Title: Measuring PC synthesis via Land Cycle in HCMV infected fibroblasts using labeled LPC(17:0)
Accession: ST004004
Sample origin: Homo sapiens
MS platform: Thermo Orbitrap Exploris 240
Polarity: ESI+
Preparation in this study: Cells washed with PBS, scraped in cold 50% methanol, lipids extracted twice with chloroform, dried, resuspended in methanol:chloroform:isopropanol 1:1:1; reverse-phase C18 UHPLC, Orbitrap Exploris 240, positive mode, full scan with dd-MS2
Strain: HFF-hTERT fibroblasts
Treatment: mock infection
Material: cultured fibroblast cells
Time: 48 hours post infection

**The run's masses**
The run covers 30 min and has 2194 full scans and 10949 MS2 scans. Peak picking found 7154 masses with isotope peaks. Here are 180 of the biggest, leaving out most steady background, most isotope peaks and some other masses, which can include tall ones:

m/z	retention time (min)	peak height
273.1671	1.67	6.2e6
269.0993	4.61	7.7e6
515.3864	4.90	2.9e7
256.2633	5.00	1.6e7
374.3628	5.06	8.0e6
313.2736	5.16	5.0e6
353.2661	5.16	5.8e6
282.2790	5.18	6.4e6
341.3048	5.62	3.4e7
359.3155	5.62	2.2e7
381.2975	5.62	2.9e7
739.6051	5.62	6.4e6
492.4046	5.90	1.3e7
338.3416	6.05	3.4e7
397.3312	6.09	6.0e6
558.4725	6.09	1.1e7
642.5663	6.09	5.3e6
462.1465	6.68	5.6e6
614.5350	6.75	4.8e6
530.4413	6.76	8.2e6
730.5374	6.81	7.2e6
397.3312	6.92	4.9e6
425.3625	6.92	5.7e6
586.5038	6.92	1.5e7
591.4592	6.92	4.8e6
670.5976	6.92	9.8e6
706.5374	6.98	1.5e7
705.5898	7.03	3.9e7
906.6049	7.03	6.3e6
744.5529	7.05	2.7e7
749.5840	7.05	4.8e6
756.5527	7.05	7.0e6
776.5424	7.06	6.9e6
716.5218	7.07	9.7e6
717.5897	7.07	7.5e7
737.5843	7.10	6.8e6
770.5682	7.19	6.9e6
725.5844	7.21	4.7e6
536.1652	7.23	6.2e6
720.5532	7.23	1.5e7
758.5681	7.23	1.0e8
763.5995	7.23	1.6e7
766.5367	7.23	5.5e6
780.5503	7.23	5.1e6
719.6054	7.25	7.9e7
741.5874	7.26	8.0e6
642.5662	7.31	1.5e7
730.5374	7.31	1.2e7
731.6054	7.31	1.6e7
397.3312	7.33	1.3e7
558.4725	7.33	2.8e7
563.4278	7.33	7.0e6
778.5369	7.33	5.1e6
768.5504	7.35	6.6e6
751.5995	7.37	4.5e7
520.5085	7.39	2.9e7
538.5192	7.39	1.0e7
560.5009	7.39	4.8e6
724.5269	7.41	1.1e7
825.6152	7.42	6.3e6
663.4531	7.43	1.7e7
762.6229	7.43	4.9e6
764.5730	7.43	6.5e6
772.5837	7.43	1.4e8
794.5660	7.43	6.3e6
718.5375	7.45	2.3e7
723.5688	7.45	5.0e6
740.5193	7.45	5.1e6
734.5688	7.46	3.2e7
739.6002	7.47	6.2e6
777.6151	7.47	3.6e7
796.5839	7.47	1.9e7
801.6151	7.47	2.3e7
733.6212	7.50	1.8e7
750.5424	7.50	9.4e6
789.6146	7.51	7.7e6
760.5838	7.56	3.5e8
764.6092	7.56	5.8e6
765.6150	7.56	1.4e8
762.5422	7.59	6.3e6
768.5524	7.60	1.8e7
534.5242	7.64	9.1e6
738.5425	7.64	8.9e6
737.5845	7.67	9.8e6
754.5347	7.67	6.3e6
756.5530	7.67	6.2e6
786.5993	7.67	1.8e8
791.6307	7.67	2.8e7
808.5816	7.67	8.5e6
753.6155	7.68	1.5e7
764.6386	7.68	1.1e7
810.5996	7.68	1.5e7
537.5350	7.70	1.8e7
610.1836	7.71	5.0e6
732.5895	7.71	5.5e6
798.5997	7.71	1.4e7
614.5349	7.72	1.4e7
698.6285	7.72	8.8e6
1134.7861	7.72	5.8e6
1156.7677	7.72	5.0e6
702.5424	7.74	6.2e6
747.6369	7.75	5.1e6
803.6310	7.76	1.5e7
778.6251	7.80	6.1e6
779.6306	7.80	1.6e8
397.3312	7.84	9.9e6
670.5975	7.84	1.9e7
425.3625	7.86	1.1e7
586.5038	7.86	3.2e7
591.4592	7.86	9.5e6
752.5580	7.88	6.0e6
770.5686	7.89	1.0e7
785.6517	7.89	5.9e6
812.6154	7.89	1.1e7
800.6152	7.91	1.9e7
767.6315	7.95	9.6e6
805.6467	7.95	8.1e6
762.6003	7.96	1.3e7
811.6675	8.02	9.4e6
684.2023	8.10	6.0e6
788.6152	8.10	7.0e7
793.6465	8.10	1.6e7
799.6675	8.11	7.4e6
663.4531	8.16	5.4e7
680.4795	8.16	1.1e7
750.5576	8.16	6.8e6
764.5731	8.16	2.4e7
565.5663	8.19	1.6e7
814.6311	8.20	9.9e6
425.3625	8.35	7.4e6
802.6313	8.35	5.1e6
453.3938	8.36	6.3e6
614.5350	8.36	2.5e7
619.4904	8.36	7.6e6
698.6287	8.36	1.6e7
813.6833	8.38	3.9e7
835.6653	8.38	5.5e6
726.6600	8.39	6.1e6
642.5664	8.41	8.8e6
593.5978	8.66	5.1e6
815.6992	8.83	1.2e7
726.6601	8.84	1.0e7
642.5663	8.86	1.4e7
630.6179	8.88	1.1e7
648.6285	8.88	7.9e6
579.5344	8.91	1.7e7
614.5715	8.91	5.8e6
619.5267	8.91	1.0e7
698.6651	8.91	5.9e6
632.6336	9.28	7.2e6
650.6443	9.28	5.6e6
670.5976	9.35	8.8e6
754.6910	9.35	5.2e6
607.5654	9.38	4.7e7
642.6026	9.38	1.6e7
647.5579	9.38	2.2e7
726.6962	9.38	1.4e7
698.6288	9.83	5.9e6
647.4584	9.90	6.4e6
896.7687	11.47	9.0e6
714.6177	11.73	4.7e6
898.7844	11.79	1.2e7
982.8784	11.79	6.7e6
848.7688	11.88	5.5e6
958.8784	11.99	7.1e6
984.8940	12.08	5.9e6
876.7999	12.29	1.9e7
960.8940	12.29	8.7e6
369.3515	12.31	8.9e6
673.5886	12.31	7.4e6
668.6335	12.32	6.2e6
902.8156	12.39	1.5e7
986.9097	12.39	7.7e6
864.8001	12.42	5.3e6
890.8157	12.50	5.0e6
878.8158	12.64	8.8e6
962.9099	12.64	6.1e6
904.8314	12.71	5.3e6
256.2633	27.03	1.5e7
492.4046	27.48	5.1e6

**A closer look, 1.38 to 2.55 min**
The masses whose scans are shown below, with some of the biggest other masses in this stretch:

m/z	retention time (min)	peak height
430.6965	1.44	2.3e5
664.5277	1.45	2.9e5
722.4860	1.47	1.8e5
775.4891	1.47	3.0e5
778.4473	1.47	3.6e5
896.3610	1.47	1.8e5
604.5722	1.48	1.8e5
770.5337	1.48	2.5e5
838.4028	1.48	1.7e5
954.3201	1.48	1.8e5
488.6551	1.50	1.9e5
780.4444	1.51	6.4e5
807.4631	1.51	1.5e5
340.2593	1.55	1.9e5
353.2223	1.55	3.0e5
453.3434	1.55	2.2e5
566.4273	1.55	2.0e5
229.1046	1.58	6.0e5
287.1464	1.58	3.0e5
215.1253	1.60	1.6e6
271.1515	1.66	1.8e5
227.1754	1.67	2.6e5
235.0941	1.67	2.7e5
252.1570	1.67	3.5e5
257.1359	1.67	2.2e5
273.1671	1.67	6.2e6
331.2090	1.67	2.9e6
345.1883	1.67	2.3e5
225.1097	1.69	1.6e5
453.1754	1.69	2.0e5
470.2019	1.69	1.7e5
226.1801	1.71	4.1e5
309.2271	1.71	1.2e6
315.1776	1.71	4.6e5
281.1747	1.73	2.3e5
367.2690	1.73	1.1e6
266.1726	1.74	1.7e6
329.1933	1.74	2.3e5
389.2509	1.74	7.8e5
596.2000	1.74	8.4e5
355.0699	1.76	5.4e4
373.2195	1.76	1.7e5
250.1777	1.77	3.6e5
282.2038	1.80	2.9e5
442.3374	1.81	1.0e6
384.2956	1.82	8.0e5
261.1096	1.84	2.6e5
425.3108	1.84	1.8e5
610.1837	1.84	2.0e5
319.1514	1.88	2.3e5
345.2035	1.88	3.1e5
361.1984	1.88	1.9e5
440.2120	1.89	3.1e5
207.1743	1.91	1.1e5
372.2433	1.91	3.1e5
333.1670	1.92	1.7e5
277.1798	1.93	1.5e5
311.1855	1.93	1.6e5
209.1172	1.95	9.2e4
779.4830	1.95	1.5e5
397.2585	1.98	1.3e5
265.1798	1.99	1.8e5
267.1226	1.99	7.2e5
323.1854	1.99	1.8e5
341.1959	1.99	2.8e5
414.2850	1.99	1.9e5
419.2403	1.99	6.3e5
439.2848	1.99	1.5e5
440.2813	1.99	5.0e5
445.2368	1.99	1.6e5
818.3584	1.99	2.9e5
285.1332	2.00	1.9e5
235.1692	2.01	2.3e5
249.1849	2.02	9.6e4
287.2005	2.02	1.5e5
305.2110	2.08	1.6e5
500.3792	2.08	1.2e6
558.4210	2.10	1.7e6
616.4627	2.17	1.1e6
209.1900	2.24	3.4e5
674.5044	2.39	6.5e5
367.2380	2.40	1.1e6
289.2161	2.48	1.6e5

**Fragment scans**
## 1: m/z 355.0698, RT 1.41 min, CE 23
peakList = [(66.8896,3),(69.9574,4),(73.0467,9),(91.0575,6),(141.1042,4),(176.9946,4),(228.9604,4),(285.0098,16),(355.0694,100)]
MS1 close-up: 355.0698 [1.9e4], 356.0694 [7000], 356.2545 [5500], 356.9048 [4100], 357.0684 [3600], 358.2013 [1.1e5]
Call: Reads as siloxane background ion. Estimated probability 0.95.

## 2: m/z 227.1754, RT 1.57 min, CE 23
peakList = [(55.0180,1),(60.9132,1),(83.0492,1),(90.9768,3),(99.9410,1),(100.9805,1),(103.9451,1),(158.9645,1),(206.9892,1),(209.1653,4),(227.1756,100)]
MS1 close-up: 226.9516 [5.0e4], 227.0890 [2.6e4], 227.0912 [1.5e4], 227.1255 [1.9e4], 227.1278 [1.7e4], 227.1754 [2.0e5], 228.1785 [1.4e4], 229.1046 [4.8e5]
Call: Best ion formula, uncertain: C12H23N2O2+.

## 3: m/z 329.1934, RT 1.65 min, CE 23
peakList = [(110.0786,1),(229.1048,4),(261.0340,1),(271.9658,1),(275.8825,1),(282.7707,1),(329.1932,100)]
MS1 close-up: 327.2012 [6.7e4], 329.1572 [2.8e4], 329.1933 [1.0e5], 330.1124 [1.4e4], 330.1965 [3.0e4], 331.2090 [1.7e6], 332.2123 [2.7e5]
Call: Best ion formula, uncertain: C15H30NaO6+. This scan alone may not settle the call.

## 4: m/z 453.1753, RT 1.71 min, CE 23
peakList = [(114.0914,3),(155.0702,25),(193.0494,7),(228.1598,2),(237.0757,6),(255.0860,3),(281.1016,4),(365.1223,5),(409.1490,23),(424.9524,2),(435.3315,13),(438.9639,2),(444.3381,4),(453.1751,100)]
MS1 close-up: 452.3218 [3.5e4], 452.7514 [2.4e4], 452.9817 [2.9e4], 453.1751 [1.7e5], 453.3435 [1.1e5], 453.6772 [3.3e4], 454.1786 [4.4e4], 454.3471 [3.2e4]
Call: C22H29O10+; most likely C22H28O10 as [M+H]+. No structure assigned. Estimated probability 0.76. Class: Carboxylic acids and derivatives. This scan alone may not settle the call. The spectrum may be mixed.
Chance of each structure for C22H28O10 [M+H]+:
  O=C1CCCCC(=O)OCCOCCOC(=O)c2ccccc2C(=O)OCCOCCO1, p=0.25
  O=C1CCCCC(=O)OCCOCCOC(=O)c2cccc(c2)C(=O)OCCOCCO1, p=0.17
  other, p=0.58
Peak assignments:
  155.0702 C8H11O3+
  193.0494 C10H9O4+
  237.0757 C12H13O5+
  255.0860 C12H15O6+ loss of C10H14O4
  281.1016 C14H17O6+ loss of C8H12O4
  365.1223 C18H21O8+ loss of C4H8O2
  409.1490 C20H25O9+ loss of C2H4O
  453.1751 C22H29O10+ (precursor)

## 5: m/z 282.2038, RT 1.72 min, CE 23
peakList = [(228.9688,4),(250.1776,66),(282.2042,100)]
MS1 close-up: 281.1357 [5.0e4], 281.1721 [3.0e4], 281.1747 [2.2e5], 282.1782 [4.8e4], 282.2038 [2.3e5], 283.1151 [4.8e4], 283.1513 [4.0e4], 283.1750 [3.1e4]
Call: Best ion formula, uncertain: C14H29NNaO3+. Estimated probability 0.51.
Peak assignments:
  250.1776 C13H25NNaO2+ loss of CH4O
  282.2042 C14H29NNaO3+ (precursor)

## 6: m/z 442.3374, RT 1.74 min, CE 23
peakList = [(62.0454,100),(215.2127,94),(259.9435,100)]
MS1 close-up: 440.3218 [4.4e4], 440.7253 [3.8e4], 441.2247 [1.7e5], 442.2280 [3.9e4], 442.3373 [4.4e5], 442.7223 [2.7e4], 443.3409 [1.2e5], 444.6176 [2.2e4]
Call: Best ion formula, uncertain: C21H48NO8+. This scan alone may not settle the call.

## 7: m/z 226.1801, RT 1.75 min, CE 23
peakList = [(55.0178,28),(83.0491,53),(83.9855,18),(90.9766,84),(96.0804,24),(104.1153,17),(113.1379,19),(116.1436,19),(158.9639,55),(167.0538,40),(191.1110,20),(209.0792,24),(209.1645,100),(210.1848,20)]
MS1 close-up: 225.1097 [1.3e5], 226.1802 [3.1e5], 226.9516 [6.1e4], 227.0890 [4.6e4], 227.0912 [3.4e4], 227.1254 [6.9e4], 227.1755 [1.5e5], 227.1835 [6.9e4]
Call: Best ion formula, uncertain: C13H24NO2+. This scan alone may not settle the call. Much of the strong signal is not assigned to this ion.

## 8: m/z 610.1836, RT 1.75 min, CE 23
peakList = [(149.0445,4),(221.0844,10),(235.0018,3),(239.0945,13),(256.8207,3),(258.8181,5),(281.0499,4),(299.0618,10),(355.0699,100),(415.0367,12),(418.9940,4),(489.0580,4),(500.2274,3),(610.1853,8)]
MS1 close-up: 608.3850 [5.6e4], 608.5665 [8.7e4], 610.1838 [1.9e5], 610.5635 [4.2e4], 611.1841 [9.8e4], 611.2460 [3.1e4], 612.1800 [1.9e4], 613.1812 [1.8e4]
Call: Reads as siloxane background ion. Estimated probability 0.95.

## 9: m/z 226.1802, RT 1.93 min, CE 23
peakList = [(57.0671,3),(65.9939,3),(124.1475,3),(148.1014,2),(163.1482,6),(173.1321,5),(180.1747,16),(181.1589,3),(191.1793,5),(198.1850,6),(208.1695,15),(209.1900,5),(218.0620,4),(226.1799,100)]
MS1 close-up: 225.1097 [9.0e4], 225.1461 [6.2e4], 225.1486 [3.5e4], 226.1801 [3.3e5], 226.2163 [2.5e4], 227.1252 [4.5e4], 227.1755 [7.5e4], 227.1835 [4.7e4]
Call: Ion formula C13H24NO2+; adduct and structure open. Estimated probability 0.97.
Peak assignments:
  163.1482 C12H19+ loss of CH5NO2
  173.1321 C13H17+ loss of 2 H2O + NH3
  180.1747 C12H22N+ loss of CH2O2
  181.1589 C12H21O+ loss of CH3NO
  198.1850 C12H24NO+ loss of CO
  208.1695 C13H22NO+ loss of H2O
  226.1799 C13H24NO2+ (precursor)

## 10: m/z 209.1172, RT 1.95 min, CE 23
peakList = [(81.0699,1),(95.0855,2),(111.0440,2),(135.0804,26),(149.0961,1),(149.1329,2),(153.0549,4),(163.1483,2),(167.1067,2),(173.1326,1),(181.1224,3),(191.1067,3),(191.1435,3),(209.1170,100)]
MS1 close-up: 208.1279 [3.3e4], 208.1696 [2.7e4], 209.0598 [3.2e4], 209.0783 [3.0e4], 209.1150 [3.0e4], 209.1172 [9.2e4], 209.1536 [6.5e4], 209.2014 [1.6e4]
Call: Ion formula C12H17O3+; adduct and structure open. Estimated probability 0.99.
Peak assignments:
  81.0699 C6H9+ loss of C6H8O3
  95.0855 C7H11+ loss of C5H6O3
  111.0440 C6H7O2+ loss of C6H10O
  135.0804 C9H11O+ loss of C3H6O2
  149.0961 C10H13O+ loss of C2H4O2
  153.0549 C8H9O3+ loss of C4H8
  167.1067 C10H15O2+ loss of C2H2O
  181.1224 C11H17O2+ loss of CO
  191.1067 C12H15O2+ loss of H2O
  209.1170 C12H17O3+ (precursor)

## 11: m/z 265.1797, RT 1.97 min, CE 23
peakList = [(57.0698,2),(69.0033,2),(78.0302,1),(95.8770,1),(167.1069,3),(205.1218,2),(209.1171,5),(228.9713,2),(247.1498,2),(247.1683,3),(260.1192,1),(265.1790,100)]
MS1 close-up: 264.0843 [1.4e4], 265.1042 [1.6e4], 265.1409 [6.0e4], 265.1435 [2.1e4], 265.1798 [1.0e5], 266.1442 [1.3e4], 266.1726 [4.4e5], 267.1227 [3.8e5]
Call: Ion formula C16H25O3+; adduct and structure open. Estimated probability 0.95.
Peak assignments:
  57.0698 C4H9+
  167.1069 C10H15O2+ loss of C6H10O
  205.1218 C13H17O2+ loss of C3H8O
  209.1171 C12H17O3+ loss of C4H8
  247.1683 C16H23O2+ loss of H2O
  265.1790 C16H25O3+ (precursor)

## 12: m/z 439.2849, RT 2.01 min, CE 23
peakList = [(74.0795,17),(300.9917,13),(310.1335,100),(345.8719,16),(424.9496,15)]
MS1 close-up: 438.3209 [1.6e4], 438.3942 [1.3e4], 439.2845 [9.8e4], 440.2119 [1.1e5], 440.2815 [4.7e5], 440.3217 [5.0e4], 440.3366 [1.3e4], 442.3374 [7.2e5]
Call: Best ion formula, uncertain: C29H35N4+. Estimated probability 0.60.
Chance of each structure for C29H34N4 [M+H]+:
  Ochrolifuanine A, CCC1CN2CCc3c([nH]c4ccccc34)C2CC1CC1NCCc2c1[nH]c1ccccc21, p=0.29
  other, p=0.71
Peak assignments:
  310.1335 C21H16N3+ loss of C8H19N

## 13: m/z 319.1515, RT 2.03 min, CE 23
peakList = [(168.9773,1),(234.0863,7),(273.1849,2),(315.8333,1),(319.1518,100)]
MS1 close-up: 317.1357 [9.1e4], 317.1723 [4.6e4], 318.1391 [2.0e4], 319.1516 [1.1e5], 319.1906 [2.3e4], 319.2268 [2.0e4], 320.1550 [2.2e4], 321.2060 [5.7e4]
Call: Best ion formula, uncertain: C16H24NaO5+. Estimated probability 0.51.
Peak assignments:
  234.0863 C11H15NaO4+•
  319.1518 C16H24NaO5+ (precursor)

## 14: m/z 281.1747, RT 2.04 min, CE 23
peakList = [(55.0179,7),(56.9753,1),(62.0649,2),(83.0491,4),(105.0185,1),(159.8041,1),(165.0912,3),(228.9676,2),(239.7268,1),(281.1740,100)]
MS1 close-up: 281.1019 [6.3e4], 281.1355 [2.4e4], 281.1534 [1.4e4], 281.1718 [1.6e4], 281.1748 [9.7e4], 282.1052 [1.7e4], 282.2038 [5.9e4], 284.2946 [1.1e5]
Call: Best ion formula, uncertain: C16H25O4+. Estimated probability 0.73. The spectrum may be mixed.
Chance of each structure for C16H24O4 [M+H]+:
  CC(C)=CC(=O)OC1CCCCC1OC(=O)C=C(C)C, p=0.11
  other, p=0.89
Peak assignments:
  55.0179 C3H3O+
  83.0491 C5H7O+ loss of C11H18O3
  105.0185 C3H5O4+ loss of C13H20
  165.0912 C10H13O2+ loss of C6H12O2
  281.1740 C16H25O4+ (precursor)

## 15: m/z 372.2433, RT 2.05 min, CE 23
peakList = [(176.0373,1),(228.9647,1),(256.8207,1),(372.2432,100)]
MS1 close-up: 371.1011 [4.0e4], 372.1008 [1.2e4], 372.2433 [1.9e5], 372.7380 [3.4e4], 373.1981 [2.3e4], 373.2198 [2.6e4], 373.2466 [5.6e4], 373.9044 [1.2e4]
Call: Best ion formula, uncertain: C25H30N3+.

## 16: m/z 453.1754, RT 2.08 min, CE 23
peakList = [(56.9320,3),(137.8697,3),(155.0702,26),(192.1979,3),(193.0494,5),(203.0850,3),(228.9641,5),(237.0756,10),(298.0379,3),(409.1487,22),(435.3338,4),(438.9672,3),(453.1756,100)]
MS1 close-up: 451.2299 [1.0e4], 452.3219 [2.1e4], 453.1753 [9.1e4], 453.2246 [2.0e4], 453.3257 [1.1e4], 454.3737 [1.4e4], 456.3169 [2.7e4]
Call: Best ion formula, uncertain: C22H29O10+. This scan alone may not settle the call. Estimated probability 0.77.
Chance of each structure for C22H28O10 [M+H]+:
  O=C1CCCCC(=O)OCCOCCOC(=O)c2cccc(c2)C(=O)OCCOCCO1, p=0.26
  O=C1CCCCC(=O)OCCOCCOC(=O)c2ccccc2C(=O)OCCOCCO1, p=0.21
  other, p=0.53
Peak assignments:
  155.0702 C8H11O3+
  193.0494 C10H9O4+
  203.0850 C16H11+
  237.0756 C12H13O5+
  409.1487 C20H25O9+ loss of C2H4O
  453.1756 C22H29O10+ (precursor)

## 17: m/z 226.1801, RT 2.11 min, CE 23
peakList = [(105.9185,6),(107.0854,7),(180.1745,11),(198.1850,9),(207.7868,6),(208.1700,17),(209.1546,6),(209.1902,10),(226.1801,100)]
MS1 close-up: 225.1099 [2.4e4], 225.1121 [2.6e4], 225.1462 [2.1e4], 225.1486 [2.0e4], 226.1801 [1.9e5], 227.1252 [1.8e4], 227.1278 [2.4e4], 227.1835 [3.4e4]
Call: Ion formula C13H24NO2+; adduct and structure open. Estimated probability 0.99.
Peak assignments:
  107.0854 C8H11+ loss of C5H13NO2
  180.1745 C12H22N+ loss of CH2O2
  198.1850 C12H24NO+ loss of CO
  208.1700 C13H22NO+ loss of H2O
  226.1801 C13H24NO2+ (precursor)

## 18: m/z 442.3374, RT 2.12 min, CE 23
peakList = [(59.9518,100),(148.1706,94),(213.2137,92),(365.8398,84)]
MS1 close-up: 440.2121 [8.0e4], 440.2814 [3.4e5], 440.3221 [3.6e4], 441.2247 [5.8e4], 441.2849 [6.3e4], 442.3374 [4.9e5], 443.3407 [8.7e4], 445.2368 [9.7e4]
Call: Best ion formula, uncertain: C21H48NO8+. This scan alone may not settle the call.

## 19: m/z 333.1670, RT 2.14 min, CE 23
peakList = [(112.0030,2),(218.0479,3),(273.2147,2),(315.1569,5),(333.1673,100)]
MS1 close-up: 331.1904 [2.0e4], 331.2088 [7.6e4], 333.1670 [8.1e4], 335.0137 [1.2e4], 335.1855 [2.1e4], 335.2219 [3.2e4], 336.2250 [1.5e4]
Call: Best ion formula, uncertain: C17H26NaO5+.

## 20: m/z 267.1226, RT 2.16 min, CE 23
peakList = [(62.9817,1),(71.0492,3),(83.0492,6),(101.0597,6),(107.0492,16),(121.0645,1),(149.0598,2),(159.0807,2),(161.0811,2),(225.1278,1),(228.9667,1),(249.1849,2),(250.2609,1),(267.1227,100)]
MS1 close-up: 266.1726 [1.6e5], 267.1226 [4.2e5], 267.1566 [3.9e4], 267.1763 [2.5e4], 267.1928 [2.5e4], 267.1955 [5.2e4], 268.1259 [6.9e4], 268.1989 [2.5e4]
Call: Ion formula C14H19O5+; adduct and structure open. Estimated probability 0.99.
Peak assignments:
  71.0492 C4H7O+ loss of C10H12O4
  83.0492 C5H7O+ loss of C9H12O4
  101.0597 C5H9O2+ loss of C9H10O3
  107.0492 C7H7O+ loss of C7H12O4
  121.0645 C8H9O+ loss of C6H10O4
  149.0598 C9H9O2+ loss of C5H10O3
  159.0807 C11H11O+ loss of C3H8O4
  161.0811 C7H13O4+ loss of C7H6O
  267.1227 C14H19O5+ (precursor)

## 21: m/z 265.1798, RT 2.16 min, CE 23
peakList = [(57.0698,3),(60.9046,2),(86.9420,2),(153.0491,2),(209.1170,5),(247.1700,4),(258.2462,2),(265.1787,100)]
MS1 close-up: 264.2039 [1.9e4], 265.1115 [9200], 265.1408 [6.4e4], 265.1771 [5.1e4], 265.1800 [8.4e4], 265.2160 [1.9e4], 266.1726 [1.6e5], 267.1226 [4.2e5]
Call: Ion formula C16H25O3+; adduct and structure open. Estimated probability 0.94.
Chance of each structure for C16H24O3 [M+H]+:
  Methyl 3,5-di-tert-butyl-4-hydroxybenzoate, COC(=O)c1cc(C(C)(C)C)c(O)c(C(C)(C)C)c1, p=0.20
  CC(=O)c1c(O)c(C(C)(C)C)cc(C(C)(C)C)c1O, p=0.07
  8-tert-butyl-6-methoxy-2,2-dimethyl-3,4-dihydrochromen-4-ol, COc1cc2c(c(C(C)(C)C)c1)OC(C)(C)CC2O, p=0.03
  other, p=0.70
Peak assignments:
  57.0698 C4H9+
  209.1170 C12H17O3+ loss of C4H8
  247.1700 C16H23O2+ loss of H2O
  265.1787 C16H25O3+ (precursor)

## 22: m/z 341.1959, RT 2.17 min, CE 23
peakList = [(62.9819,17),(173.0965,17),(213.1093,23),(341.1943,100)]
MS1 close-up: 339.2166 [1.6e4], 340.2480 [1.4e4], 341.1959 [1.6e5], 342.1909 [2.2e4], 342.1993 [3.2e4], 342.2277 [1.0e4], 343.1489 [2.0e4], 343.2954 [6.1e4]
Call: Best ion formula, uncertain: C18H29O6+. Another ion of the same compound would help confirm this.

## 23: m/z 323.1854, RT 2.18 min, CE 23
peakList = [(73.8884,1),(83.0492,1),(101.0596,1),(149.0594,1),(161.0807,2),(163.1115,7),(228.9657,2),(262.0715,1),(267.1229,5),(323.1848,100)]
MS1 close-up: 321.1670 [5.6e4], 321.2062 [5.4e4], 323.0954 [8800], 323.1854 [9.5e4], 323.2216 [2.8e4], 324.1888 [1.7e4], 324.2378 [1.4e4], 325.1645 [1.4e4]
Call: Best ion formula, uncertain: C18H27O5+. Estimated probability 0.81.
Peak assignments:
  83.0492 C5H7O+
  101.0596 C5H9O2+
  149.0594 C9H9O2+ loss of C9H18O3
  161.0807 C7H13O4+ loss of C11H14O
  163.1115 C11H15O+ loss of C7H12O4
  267.1229 C14H19O5+ loss of C4H8
  323.1848 C18H27O5+ (precursor)

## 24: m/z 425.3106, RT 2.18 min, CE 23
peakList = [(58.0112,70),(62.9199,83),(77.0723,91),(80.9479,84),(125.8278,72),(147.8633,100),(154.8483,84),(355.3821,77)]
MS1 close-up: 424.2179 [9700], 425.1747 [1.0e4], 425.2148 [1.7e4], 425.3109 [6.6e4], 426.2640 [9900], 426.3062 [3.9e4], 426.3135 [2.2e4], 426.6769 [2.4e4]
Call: Ion formula C21H45O8+; adduct and structure open. This scan alone may not settle the call.

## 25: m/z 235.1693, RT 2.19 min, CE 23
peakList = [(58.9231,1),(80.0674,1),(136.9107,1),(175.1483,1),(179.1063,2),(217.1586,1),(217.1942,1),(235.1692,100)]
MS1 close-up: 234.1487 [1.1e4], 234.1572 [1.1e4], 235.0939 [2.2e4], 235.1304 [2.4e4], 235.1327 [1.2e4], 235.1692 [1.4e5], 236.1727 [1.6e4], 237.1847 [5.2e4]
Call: Ion formula C15H23O2+; adduct and structure open. Estimated probability 0.96.
Chance of each structure for C15H22O2 [M+H]+:
  Petasol, C=C(C)C1CC2(C)C(=CC1=O)CCC(O)C2C, p=0.20
  other, p=0.80
Peak assignments:
  175.1483 C13H19+ loss of C2H4O2
  179.1063 C11H15O2+ loss of C4H8
  217.1586 C15H21O+ loss of H2O
  235.1692 C15H23O2+ (precursor)

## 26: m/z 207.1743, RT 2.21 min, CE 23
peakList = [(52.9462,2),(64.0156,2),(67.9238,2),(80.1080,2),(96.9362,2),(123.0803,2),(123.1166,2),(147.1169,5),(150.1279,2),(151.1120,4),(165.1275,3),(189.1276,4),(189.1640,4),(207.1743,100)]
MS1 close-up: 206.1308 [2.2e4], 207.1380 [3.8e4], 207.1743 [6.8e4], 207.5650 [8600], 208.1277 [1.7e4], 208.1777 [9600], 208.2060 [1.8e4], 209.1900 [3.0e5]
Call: Ion formula C14H23O+; adduct and structure open. Estimated probability 0.95.
Chance of each structure for C14H22O [M+H]+:
  Etaspirene, CCC1=CCCC(C)(C)C12C=CC(C)O2, p=0.08
  1,2,6-trimethyltricyclo[5.3.1.02,6]undecan-8-one, CC12CCC(=O)C(C1)C1(C)CCCC21C, p=0.08
  Cashmeran, CC1C(C)(C)C2=C(C(=O)CCC2)C1(C)C, p=0.05
  other, p=0.79
Peak assignments:
  123.0803 C8H11O+ loss of C6H12
  123.1166 C9H15+ loss of C5H8O
  147.1169 C11H15+ loss of C3H8O
  151.1120 C10H15O+ loss of C4H8
  165.1275 C11H17O+ loss of C3H6
  189.1640 C14H21+ loss of H2O
  207.1743 C14H23O+ (precursor)

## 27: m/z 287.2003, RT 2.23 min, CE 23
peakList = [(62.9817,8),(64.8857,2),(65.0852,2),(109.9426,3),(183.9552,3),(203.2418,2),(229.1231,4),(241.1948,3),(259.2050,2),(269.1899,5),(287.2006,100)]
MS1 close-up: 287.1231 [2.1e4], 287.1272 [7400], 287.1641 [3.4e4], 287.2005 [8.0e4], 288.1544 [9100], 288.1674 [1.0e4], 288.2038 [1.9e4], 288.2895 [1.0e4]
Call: Best ion formula, uncertain: C19H27O2+.

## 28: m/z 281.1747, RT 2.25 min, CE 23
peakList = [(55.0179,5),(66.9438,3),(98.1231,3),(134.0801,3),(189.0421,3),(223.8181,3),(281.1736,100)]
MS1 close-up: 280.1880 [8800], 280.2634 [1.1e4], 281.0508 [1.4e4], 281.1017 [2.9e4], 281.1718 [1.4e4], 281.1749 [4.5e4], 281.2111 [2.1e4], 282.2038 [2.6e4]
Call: Best ion formula, uncertain: C16H25O4+. The spectrum may be mixed.

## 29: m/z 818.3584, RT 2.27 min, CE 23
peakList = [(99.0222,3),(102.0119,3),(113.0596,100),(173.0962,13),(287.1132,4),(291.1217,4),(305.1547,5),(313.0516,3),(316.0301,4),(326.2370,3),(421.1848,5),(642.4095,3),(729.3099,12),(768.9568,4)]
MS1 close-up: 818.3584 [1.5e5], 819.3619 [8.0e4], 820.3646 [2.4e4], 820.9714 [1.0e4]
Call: Best ion formula, uncertain: C41H56NO16+. Estimated probability 0.57.
Peak assignments:
  113.0596 C6H9O2+
  173.0962 C12H13O+
  421.1848 C22H29O8+
  729.3099 C38H49O14+ loss of C3H7NO2

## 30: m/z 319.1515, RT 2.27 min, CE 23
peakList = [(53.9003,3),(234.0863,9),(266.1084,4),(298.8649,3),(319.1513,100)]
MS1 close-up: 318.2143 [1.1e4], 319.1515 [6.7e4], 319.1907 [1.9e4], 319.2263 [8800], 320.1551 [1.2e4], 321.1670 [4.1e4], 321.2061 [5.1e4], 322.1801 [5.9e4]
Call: Best ion formula, uncertain: C16H24NaO5+.

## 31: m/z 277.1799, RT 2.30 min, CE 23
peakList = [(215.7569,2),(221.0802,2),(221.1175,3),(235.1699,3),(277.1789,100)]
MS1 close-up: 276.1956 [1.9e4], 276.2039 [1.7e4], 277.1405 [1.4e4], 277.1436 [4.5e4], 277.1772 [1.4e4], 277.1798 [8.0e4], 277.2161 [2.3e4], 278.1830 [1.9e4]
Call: Ion formula C17H25O3+; adduct and structure open. Estimated probability 0.93.
Peak assignments:
  221.1175 C13H17O3+ loss of C4H8
  235.1699 C15H23O2+ loss of C2H2O
  277.1789 C17H25O3+ (precursor)

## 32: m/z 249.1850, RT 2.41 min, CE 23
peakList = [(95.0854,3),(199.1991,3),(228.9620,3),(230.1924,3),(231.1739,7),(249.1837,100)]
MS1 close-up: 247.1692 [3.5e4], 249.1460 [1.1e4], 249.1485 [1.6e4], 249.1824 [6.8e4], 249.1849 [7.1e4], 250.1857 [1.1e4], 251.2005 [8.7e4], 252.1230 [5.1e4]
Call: Ion formula C16H25O2+; adduct and structure open. Estimated probability 0.93.
Chance of each structure for C16H24O2 [M+H]+:
  CC1(C)C2CCC3(C2)C1C(=O)C(C=O)CC3(C)C, p=0.15
  CC1CC2CC1C1C2C2CC1C1(CCOC1O)C2, p=0.05
  2,4,6-tri(propan-2-yl)benzoic acid, CC(C)c1cc(C(C)C)c(C(=O)O)c(C(C)C)c1, p=0.05
  other, p=0.75
Peak assignments:
  95.0854 C7H11+ loss of C9H14O2
  231.1739 C16H23O+ loss of H2O
  249.1837 C16H25O2+ (precursor)

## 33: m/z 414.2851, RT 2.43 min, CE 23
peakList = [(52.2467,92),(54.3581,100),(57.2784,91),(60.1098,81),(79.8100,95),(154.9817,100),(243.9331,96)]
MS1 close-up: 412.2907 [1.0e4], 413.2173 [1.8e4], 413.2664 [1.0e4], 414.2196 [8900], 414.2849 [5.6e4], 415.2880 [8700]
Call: Best ion formula, uncertain: C22H40NO6+. Another ion of the same compound would help confirm this. Much of the strong signal is not assigned to this ion.

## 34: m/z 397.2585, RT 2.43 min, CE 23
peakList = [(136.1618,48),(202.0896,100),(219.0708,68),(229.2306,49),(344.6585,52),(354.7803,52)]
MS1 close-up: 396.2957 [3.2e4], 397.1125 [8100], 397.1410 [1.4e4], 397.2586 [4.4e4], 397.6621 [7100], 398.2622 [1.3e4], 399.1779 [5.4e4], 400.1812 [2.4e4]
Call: Best ion formula, uncertain: C22H37O6+. This scan alone may not settle the call. Much of the strong signal is not assigned to this ion.

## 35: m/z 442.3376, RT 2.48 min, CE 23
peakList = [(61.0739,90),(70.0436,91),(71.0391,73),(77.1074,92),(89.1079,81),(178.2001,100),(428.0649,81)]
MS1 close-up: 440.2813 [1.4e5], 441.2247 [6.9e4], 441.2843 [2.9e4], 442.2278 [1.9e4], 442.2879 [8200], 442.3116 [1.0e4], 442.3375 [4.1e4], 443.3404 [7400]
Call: Best ion formula, uncertain: C21H48NO8+. Another ion of the same compound would help confirm this.

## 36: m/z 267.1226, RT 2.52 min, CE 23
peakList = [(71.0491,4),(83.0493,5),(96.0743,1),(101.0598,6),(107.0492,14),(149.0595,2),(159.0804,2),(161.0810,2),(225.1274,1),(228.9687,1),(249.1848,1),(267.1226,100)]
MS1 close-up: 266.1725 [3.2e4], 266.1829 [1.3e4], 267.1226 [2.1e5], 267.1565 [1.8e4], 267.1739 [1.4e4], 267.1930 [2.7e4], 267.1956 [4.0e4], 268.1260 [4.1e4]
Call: Ion formula C14H19O5+; adduct and structure open. Estimated probability 0.99.
Peak assignments:
  71.0491 C4H7O+ loss of C10H12O4
  83.0493 C5H7O+ loss of C9H12O4
  101.0598 C5H9O2+ loss of C9H10O3
  107.0492 C7H7O+ loss of C7H12O4
  149.0595 C9H9O2+ loss of C5H10O3
  159.0804 C11H11O+ loss of C3H8O4
  161.0810 C7H13O4+ loss of C7H6O
  267.1226 C14H19O5+ (precursor)

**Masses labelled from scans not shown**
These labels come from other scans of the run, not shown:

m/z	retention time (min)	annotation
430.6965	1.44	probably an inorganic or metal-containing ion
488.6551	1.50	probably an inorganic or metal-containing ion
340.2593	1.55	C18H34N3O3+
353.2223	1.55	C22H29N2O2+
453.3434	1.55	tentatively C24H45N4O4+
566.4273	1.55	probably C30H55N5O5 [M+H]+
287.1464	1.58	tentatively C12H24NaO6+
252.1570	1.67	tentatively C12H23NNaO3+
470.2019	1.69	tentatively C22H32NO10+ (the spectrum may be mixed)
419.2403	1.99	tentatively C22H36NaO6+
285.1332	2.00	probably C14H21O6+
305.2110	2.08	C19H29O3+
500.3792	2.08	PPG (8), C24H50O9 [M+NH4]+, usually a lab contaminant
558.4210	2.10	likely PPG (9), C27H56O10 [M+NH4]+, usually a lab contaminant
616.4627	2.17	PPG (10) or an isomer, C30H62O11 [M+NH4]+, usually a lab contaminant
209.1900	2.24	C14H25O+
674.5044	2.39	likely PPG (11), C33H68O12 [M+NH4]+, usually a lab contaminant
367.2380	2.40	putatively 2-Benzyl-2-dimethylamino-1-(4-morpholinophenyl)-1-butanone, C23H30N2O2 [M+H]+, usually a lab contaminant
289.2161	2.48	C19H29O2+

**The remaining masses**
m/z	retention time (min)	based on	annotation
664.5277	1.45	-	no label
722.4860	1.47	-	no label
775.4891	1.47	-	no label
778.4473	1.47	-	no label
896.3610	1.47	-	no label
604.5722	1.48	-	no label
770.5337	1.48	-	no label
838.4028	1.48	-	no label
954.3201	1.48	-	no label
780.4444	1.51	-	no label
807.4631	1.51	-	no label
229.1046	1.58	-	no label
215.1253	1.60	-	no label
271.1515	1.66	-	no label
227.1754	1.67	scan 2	tentatively C12H23N2O2+
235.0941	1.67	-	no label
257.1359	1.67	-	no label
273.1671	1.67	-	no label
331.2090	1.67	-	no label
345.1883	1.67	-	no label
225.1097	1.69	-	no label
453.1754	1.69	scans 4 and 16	probably C22H28O10 [M+H]+ (the spectrum may be mixed)
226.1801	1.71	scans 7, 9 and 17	tentatively C13H24NO2+ (the spectrum may be mixed)
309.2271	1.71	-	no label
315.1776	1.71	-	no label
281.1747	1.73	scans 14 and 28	tentatively C16H25O4+ (the spectrum may be mixed)
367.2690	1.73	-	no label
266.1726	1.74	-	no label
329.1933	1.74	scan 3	tentatively C15H30NaO6+
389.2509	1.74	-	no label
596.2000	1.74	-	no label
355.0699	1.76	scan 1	probably a siloxane background ion
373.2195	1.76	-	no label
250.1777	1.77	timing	probably an in-source fragment of the molecule that gives 282.2038 (tentatively C14H29NNaO3+)
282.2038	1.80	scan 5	tentatively C14H29NNaO3+
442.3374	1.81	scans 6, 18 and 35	tentatively C21H48NO8+
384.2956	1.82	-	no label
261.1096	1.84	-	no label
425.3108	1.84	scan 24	probably C21H45O8+
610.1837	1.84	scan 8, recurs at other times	probably a siloxane background ion (perhaps background, or a peak's tail)
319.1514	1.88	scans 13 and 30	tentatively C16H24NaO5+
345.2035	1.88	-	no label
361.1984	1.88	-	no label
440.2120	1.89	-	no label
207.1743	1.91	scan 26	C14H23O+
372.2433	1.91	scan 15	tentatively C25H30N3+
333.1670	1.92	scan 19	tentatively C17H26NaO5+
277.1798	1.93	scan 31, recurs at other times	C17H25O3+ (perhaps background, or a peak's tail)
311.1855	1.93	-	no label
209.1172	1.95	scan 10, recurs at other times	C12H17O3+ (perhaps background, or a peak's tail)
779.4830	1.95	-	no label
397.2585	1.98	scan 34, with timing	probably [M+H]+ of the molecule that gives 419.2403 (tentatively C22H36O6)
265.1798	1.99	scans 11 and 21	C16H25O3+
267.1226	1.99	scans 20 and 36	C14H19O5+
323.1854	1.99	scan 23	tentatively C18H27O5+
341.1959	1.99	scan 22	tentatively C18H29O6+
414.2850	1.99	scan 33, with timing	probably [M+NH4]+ of the molecule that gives 419.2403 (tentatively C22H36O6)
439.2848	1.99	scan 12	tentatively C29H35N4+
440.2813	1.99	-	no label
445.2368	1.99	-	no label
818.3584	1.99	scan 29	tentatively C41H56NO16+
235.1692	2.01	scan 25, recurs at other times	C15H23O2+ (perhaps background, or a peak's tail)
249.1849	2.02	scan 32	C16H25O2+
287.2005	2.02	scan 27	tentatively C19H27O2+

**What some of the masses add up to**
- At 1.99 min, 3 masses probably come from one molecule, C22H36O6: 419.2403 [M+Na]+, 397.2585 [M+H]+ and 414.2850 [M+NH4]+.